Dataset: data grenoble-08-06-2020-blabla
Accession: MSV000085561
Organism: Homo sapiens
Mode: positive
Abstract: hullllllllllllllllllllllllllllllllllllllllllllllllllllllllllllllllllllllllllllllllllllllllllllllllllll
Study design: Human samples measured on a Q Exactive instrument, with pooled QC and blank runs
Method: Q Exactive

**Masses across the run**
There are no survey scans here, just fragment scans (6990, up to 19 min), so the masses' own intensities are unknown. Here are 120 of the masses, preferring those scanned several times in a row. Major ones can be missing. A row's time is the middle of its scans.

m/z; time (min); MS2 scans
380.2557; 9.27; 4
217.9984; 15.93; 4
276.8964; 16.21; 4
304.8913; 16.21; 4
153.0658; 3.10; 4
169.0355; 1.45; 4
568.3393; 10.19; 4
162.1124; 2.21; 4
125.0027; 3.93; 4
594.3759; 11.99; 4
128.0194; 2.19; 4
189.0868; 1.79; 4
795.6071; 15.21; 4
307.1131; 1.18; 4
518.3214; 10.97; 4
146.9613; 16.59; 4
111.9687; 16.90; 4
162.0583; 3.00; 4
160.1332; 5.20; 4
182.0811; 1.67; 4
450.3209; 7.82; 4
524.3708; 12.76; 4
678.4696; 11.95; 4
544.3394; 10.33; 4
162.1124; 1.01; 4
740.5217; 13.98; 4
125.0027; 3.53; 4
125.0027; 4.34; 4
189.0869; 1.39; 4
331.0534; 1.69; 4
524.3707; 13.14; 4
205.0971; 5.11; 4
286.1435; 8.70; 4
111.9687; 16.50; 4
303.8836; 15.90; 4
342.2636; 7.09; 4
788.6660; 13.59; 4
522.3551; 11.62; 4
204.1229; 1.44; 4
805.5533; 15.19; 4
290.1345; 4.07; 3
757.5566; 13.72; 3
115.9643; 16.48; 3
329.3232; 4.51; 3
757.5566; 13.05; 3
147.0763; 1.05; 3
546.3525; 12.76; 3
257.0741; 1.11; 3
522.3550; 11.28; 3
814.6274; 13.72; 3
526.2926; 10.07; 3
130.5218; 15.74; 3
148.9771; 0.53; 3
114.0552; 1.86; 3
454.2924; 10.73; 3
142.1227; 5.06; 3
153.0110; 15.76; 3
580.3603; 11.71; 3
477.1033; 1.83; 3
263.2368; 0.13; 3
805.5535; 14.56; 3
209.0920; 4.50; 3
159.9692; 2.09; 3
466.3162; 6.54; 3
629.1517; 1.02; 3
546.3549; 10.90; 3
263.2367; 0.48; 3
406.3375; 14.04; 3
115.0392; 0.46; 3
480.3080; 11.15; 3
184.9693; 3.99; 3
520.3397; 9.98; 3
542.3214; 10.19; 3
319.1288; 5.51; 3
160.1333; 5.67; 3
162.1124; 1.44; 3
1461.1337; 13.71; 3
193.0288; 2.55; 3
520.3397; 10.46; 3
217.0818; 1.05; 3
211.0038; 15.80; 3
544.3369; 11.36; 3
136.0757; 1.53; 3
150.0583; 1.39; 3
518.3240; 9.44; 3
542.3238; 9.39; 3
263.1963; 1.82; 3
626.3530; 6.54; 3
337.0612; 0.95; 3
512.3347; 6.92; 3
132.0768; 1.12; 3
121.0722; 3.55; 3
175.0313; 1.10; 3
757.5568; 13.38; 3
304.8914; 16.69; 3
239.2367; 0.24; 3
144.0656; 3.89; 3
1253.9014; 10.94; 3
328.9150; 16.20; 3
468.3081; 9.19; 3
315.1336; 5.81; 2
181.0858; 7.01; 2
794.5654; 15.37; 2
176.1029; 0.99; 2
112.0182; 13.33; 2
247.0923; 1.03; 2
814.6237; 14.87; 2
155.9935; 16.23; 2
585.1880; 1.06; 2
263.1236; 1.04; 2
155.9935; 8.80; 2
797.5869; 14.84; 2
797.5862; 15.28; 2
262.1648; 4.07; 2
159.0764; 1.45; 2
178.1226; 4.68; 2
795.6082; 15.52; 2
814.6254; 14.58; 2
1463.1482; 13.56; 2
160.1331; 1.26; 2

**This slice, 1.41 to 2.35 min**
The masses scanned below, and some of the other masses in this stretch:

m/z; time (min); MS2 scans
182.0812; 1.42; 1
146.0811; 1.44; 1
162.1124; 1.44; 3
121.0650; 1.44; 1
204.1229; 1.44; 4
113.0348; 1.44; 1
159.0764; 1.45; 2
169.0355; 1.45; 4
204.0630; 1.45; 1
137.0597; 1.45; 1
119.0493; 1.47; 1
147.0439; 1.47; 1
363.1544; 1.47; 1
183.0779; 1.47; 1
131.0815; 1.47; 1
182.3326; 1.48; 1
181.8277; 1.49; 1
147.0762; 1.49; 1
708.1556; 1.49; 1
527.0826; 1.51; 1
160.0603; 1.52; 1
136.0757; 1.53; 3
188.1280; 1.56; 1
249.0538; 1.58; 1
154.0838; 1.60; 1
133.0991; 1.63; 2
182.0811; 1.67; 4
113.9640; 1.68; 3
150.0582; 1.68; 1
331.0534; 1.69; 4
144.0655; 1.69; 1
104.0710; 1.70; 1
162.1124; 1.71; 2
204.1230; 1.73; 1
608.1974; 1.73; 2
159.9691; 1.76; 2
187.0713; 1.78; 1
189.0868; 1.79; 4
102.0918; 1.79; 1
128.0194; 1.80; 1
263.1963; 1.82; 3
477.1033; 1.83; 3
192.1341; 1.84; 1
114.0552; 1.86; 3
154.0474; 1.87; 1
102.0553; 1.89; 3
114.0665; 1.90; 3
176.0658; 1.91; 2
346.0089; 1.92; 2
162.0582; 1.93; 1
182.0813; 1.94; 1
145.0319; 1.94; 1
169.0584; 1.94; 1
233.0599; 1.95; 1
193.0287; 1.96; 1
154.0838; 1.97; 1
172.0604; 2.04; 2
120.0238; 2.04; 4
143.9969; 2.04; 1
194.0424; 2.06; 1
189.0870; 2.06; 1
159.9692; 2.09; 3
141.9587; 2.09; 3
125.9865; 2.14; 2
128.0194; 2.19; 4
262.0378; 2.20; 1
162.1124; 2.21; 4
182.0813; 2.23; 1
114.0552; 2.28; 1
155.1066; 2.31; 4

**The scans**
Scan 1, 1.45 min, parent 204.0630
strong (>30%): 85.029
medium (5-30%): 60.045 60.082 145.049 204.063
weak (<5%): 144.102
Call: Best ion formula, uncertain: C9H11NNaO3+. Another ion of the same compound would help confirm this.
Peak assignments: 204.063 C9H11NNaO3+ (precursor) | 145.049 C7H8NNaO+• | 85.029 C4H5O2+ | 60.045 C2H6NO+

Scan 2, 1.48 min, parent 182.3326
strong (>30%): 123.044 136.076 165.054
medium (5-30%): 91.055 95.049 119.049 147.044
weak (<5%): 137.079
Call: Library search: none. Formula: undetermined.

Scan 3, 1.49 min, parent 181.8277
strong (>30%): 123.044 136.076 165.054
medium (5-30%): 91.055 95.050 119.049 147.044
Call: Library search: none. Formula: undetermined.

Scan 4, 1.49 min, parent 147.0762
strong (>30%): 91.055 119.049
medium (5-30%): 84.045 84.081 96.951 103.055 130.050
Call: The ion is C5H11N2O3+. Some main peaks are unassigned, so the spectrum may be mixed.

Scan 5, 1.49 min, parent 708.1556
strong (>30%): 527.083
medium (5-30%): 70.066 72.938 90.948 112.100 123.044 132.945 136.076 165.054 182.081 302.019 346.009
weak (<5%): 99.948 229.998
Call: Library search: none. Formula: undetermined. Small ions: 136.076 C8H10NO+, 123.044 C7H7O2+, 70.066 C4H8N+. Possible markers: 136.076 (tyrosine immonium).

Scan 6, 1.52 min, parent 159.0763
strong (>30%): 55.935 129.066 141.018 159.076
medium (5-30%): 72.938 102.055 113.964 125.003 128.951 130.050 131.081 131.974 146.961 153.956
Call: Best ion formula, uncertain: C6H11N2O3+.

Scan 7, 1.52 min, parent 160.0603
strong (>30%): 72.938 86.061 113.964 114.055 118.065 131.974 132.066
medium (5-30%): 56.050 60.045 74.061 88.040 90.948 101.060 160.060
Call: Best ion formula, uncertain: C6H10NO4+. May be an in-source fragment.
Peak assignments: 160.060 C6H10NO4+ (precursor) | 132.066 C5H10NO3+ loss of CO | 114.055 C5H8NO2+ loss of CH2O2 | 101.060 C5H9O2+ loss of CHNO2 | 88.040 C3H6NO2+ loss of C3H4O2 | 86.061 C4H8NO+ loss of C2H2O3 | 74.061 C3H8NO+ loss of C3H2O3 | 60.045 C2H6NO+ | 56.050 C3H6N+

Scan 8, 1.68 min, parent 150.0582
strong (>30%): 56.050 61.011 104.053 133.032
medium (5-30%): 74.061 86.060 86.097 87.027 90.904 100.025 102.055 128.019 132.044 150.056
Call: [M+H]+ of C5H11NO2S, probably Methionine, CSCCC(N)C(=O)O. Class: Carboxylic acids and derivatives.
Chance of each structure for C5H11NO2S [M+H]+: Methionine, CSCCC(N)C(=O)O (90%) | none of these (10%)
Peak assignments: 133.032 C5H9O2S+ loss of NH3 | 104.053 C4H10NS+ loss of CH2O2 | 102.055 C4H8NO2+ loss of CH4S | 87.027 C4H7S+ loss of CH5NO2 | 86.097 C5H12N+ loss of O2S | 86.060 C4H8NO+ loss of CH4OS | 74.061 C3H8NO+ loss of C2H4OS | 61.011 C2H5S+ loss of C3H7NO2 | 56.050 C3H6N+ loss of C2H6O2S

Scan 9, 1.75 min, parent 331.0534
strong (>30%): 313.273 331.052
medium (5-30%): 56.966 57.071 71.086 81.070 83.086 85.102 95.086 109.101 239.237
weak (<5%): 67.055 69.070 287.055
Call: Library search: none. Formula: undetermined. Small ions: 109.101 C8H13+, 95.086 C7H11+, 85.102 C6H13+, 83.086 C6H11+, 81.070 C6H9+, 71.086 C5H11+, 69.070 C5H9+, 67.055 C5H7+.

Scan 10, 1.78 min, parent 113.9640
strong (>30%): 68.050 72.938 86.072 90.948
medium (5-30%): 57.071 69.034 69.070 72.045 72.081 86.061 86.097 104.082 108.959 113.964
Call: Likely iron adduct ion: FeC2H4NO+.

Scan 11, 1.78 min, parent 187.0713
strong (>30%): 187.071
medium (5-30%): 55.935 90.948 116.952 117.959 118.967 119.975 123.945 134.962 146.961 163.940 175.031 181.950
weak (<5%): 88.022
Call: Best ion formula, uncertain: C7H11N2O4+. The call may need more than this one scan.

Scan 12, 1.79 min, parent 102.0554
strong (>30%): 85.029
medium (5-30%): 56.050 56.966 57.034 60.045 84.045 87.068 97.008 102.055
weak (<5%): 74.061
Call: C4H8NO2+; most likely C4H7NO2 as [M+H]+. No structure assigned.
Chance of each structure for C4H7NO2 [M+H]+: Acetoacetamide, CC(=O)CC(N)=O (27%) | none of these (73%)
Peak assignments: 102.055 C4H8NO2+ (precursor) | 85.029 C4H5O2+ loss of NH3 | 84.045 C4H6NO+ loss of H2O | 74.061 C3H8NO+ loss of CO | 60.045 C2H6NO+ loss of C2H2O | 57.034 C3H5O+ loss of CH3NO | 56.050 C3H6N+ loss of CH2O2

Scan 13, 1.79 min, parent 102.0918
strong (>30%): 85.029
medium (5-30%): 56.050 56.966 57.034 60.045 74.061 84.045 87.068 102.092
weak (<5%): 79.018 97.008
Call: Best ion formula, uncertain: C5H12NO+. Some main peaks are unassigned, so the spectrum may be mixed.

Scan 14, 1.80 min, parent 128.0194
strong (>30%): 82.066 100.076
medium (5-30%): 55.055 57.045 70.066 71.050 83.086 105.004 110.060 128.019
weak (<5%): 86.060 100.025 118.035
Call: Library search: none. Formula: undetermined.

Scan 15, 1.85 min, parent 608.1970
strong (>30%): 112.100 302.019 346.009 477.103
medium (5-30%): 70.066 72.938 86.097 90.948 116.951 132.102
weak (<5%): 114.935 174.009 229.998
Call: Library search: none. Formula: undetermined. Small ions: 132.102 C6H14NO2+, 86.097 C5H12N+, 70.066 C4H8N+.

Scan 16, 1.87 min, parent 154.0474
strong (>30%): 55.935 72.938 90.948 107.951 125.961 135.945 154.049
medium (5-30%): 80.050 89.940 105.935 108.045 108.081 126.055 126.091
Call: Best ion formula, uncertain: C5H9NNaO3+. Another ion of the same compound would help confirm this. Some main peaks are unassigned, so the spectrum may be mixed.

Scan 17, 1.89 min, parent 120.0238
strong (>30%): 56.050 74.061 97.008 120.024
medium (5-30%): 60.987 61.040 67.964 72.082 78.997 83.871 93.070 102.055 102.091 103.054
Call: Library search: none. Formula: undetermined.

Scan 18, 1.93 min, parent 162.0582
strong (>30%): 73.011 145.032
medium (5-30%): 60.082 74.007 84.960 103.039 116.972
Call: Putatively S-allyl-L-cysteine (C6H11NO2S, [M+H]+): C=CCSCC(N)C(=O)O. Compound class: Carboxylic acids and derivatives.
Peak assignments: 145.032 C6H9O2S+ loss of NH3 | 74.007 C2H4NS+ loss of C4H8O2 | 73.011 C3H5S+ loss of C3H7NO2 | 60.082 C3H10N+

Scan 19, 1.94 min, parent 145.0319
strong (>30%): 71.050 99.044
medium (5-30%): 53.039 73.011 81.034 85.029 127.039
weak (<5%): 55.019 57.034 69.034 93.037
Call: Elutes with scan 18, and the two masses fit one molecule, C6H11NO2S, as [M+H]+ there and [M+H-NH3]+ here. That would make the ion C6H9O2S+.
Peak assignments: 99.044 C5H7O2+ loss of CH2S | 85.029 C4H5O2+ loss of C2H4S | 81.034 C5H5O+ loss of CH4OS | 73.011 C3H5S+ loss of C3H4O2 | 71.050 C4H7O+ loss of C2H2OS | 69.034 C4H5O+ loss of C2H4OS | 57.034 C3H5O+ loss of C3H4OS | 55.019 C3H3O+ loss of C3H6OS | 53.039 C4H5+ loss of C2H4O2S

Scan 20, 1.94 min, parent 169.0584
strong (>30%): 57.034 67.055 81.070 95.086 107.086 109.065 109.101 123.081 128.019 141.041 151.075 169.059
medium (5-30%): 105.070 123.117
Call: The ion is C5H10N2NaO3+. Another ion of the same compound would help confirm this.

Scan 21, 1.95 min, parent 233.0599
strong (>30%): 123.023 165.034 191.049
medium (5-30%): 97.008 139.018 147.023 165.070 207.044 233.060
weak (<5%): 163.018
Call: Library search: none. Candidate ion formulas, none certain: C16H9O2+, score 0.52. Losses from the precursor: C2H2O to 191.049.

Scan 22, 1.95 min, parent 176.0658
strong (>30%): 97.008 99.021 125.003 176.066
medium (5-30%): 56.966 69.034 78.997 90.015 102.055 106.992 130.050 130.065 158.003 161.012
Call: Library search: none. Formula: undetermined. Small ions: 130.050 C5H8NO3+, 102.055 C4H8NO2+.

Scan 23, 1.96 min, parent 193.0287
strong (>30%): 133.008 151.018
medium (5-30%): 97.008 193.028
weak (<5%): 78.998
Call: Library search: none. Formula: undetermined. Losses from the precursor: C2H2O to 151.018, C2H4O2 to 133.008.

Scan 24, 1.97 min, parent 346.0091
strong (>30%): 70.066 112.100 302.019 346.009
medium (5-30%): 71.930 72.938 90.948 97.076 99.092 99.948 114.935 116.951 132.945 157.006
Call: Likely iron adduct ion: FeC10H14N2O8+.

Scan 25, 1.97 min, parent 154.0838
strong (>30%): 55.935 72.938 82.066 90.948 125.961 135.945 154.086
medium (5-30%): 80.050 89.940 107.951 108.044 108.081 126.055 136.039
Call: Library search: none. Formula: undetermined. Small ions: 108.044 C6H6NO+, 82.066 C5H8N+, 80.050 C5H6N+.

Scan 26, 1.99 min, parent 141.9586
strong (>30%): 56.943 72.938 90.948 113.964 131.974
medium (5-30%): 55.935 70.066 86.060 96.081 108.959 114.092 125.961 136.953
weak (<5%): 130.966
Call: Likely inorganic or metal-containing ion.

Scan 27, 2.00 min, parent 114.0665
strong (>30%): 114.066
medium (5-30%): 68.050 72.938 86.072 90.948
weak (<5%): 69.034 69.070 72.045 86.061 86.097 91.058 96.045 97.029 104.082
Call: Best ion formula, uncertain: C4H8N3O+.

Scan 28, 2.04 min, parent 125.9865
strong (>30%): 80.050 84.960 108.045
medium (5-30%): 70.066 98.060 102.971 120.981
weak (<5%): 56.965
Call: Likely calcium adduct ion: CaC3H4NO2+.

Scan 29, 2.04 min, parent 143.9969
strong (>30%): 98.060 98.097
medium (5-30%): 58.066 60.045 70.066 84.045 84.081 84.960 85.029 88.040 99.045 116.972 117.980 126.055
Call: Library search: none. Formula: undetermined.

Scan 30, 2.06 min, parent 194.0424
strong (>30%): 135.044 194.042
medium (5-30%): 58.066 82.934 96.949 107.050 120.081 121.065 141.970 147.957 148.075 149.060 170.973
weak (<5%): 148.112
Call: The ion is C7H9NNaO4+. Another ion of the same compound would help confirm this.

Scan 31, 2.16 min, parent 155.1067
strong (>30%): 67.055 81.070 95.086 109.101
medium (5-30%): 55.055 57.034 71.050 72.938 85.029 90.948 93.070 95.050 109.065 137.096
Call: C9H15O2+; most likely C9H14O2 as [M+H]+. No structure assigned.
Peak assignments: 137.096 C9H13O+ loss of H2O | 109.101 C8H13+ loss of CH2O2 | 109.065 C7H9O+ loss of C2H6O | 95.086 C7H11+ loss of C2H4O2 | 95.050 C6H7O+ loss of C3H8O | 93.070 C7H9+ loss of C2H6O2 | 85.029 C4H5O2+ loss of C5H10 | 81.070 C6H9+ loss of C3H6O2 | 71.050 C4H7O+ loss of C5H8O | 67.055 C5H7+ loss of C4H8O2 | 57.034 C3H5O+ loss of C6H10O | 55.055 C4H7+

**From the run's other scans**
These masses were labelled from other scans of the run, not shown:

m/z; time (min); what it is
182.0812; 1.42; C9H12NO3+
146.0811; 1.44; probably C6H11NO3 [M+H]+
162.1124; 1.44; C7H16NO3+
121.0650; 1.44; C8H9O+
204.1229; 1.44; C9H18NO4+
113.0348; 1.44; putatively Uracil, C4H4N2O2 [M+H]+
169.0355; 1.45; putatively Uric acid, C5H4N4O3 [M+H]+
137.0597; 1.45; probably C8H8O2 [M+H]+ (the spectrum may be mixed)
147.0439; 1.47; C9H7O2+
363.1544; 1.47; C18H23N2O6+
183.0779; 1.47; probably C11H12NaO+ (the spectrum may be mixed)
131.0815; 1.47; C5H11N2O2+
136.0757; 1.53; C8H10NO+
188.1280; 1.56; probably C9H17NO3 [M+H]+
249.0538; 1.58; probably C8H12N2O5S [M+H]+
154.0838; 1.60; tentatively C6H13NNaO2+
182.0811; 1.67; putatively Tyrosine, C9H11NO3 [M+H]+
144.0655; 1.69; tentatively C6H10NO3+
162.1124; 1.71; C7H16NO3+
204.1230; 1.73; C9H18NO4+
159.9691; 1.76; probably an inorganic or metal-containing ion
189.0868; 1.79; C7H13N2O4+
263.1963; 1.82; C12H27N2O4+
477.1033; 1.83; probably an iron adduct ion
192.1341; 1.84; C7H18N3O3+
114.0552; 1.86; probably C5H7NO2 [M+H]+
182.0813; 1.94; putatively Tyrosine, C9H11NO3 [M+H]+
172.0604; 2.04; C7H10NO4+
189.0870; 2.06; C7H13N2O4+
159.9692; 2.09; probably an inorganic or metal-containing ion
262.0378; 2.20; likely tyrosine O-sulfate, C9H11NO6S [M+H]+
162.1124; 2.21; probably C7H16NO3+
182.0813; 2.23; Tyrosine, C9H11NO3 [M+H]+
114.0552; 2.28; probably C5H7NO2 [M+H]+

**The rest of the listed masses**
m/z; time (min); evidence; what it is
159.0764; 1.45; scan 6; tentatively C6H11N2O3+
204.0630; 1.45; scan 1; tentatively C9H11NNaO3+
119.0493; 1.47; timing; probably [M+H-H2O]+ of the molecule that gives 137.0597 (C8H8O2)
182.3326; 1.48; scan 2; unlabelled
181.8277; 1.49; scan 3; unlabelled
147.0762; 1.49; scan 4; probably C5H11N2O3+ (the spectrum may be mixed)
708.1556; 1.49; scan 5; unlabelled
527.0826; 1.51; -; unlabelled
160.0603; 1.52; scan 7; tentatively C6H10NO4+
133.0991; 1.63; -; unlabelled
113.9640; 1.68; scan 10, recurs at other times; probably an iron adduct ion (perhaps background, or a peak's tail)
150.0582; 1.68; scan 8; likely Methionine, C5H11NO2S [M+H]+
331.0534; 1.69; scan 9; unlabelled
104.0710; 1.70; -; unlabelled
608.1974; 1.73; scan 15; unlabelled
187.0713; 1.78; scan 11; tentatively C7H11N2O4+
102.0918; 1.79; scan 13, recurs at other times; tentatively C5H12NO+ (the spectrum may be mixed) (perhaps background, or a peak's tail)
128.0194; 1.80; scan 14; unlabelled
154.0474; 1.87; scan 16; tentatively C5H9NNaO3+ (the spectrum may be mixed)
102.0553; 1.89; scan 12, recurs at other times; probably C4H7NO2 [M+H]+ (perhaps background, or a peak's tail)
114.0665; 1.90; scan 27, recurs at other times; tentatively C4H8N3O+ (perhaps background, or a peak's tail)
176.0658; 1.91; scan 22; unlabelled
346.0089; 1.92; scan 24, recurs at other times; probably an iron adduct ion (perhaps background, or a peak's tail)
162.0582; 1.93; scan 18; putatively S-allyl-L-cysteine, C6H11NO2S [M+H]+
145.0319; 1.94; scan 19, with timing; probably [M+H-NH3]+ of the molecule that gives 162.0582 (putatively S-allyl-L-cysteine)
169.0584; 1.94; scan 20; probably C5H10N2NaO3+
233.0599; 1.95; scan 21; unlabelled
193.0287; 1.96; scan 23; unlabelled
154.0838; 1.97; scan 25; unlabelled
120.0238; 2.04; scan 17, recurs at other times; unlabelled (perhaps background, or a peak's tail)
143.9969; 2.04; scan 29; unlabelled
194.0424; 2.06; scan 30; probably C7H9NNaO4+
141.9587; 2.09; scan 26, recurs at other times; probably an inorganic or metal-containing ion (perhaps background, or a peak's tail)
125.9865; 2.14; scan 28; probably a calcium adduct ion
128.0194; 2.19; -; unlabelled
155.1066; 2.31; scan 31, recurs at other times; probably C9H14O2 [M+H]+ (perhaps background, or a peak's tail)

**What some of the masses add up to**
- At 1.45 min, 2 masses probably come from one molecule, C8H8O2: 137.0597 [M+H]+ and 119.0493 [M+H-H2O]+.
- At 1.93 min, 2 masses probably come from one molecule, putatively S-allyl-L-cysteine (C6H11NO2S): 162.0582 [M+H]+ and 145.0319 [M+H-NH3]+.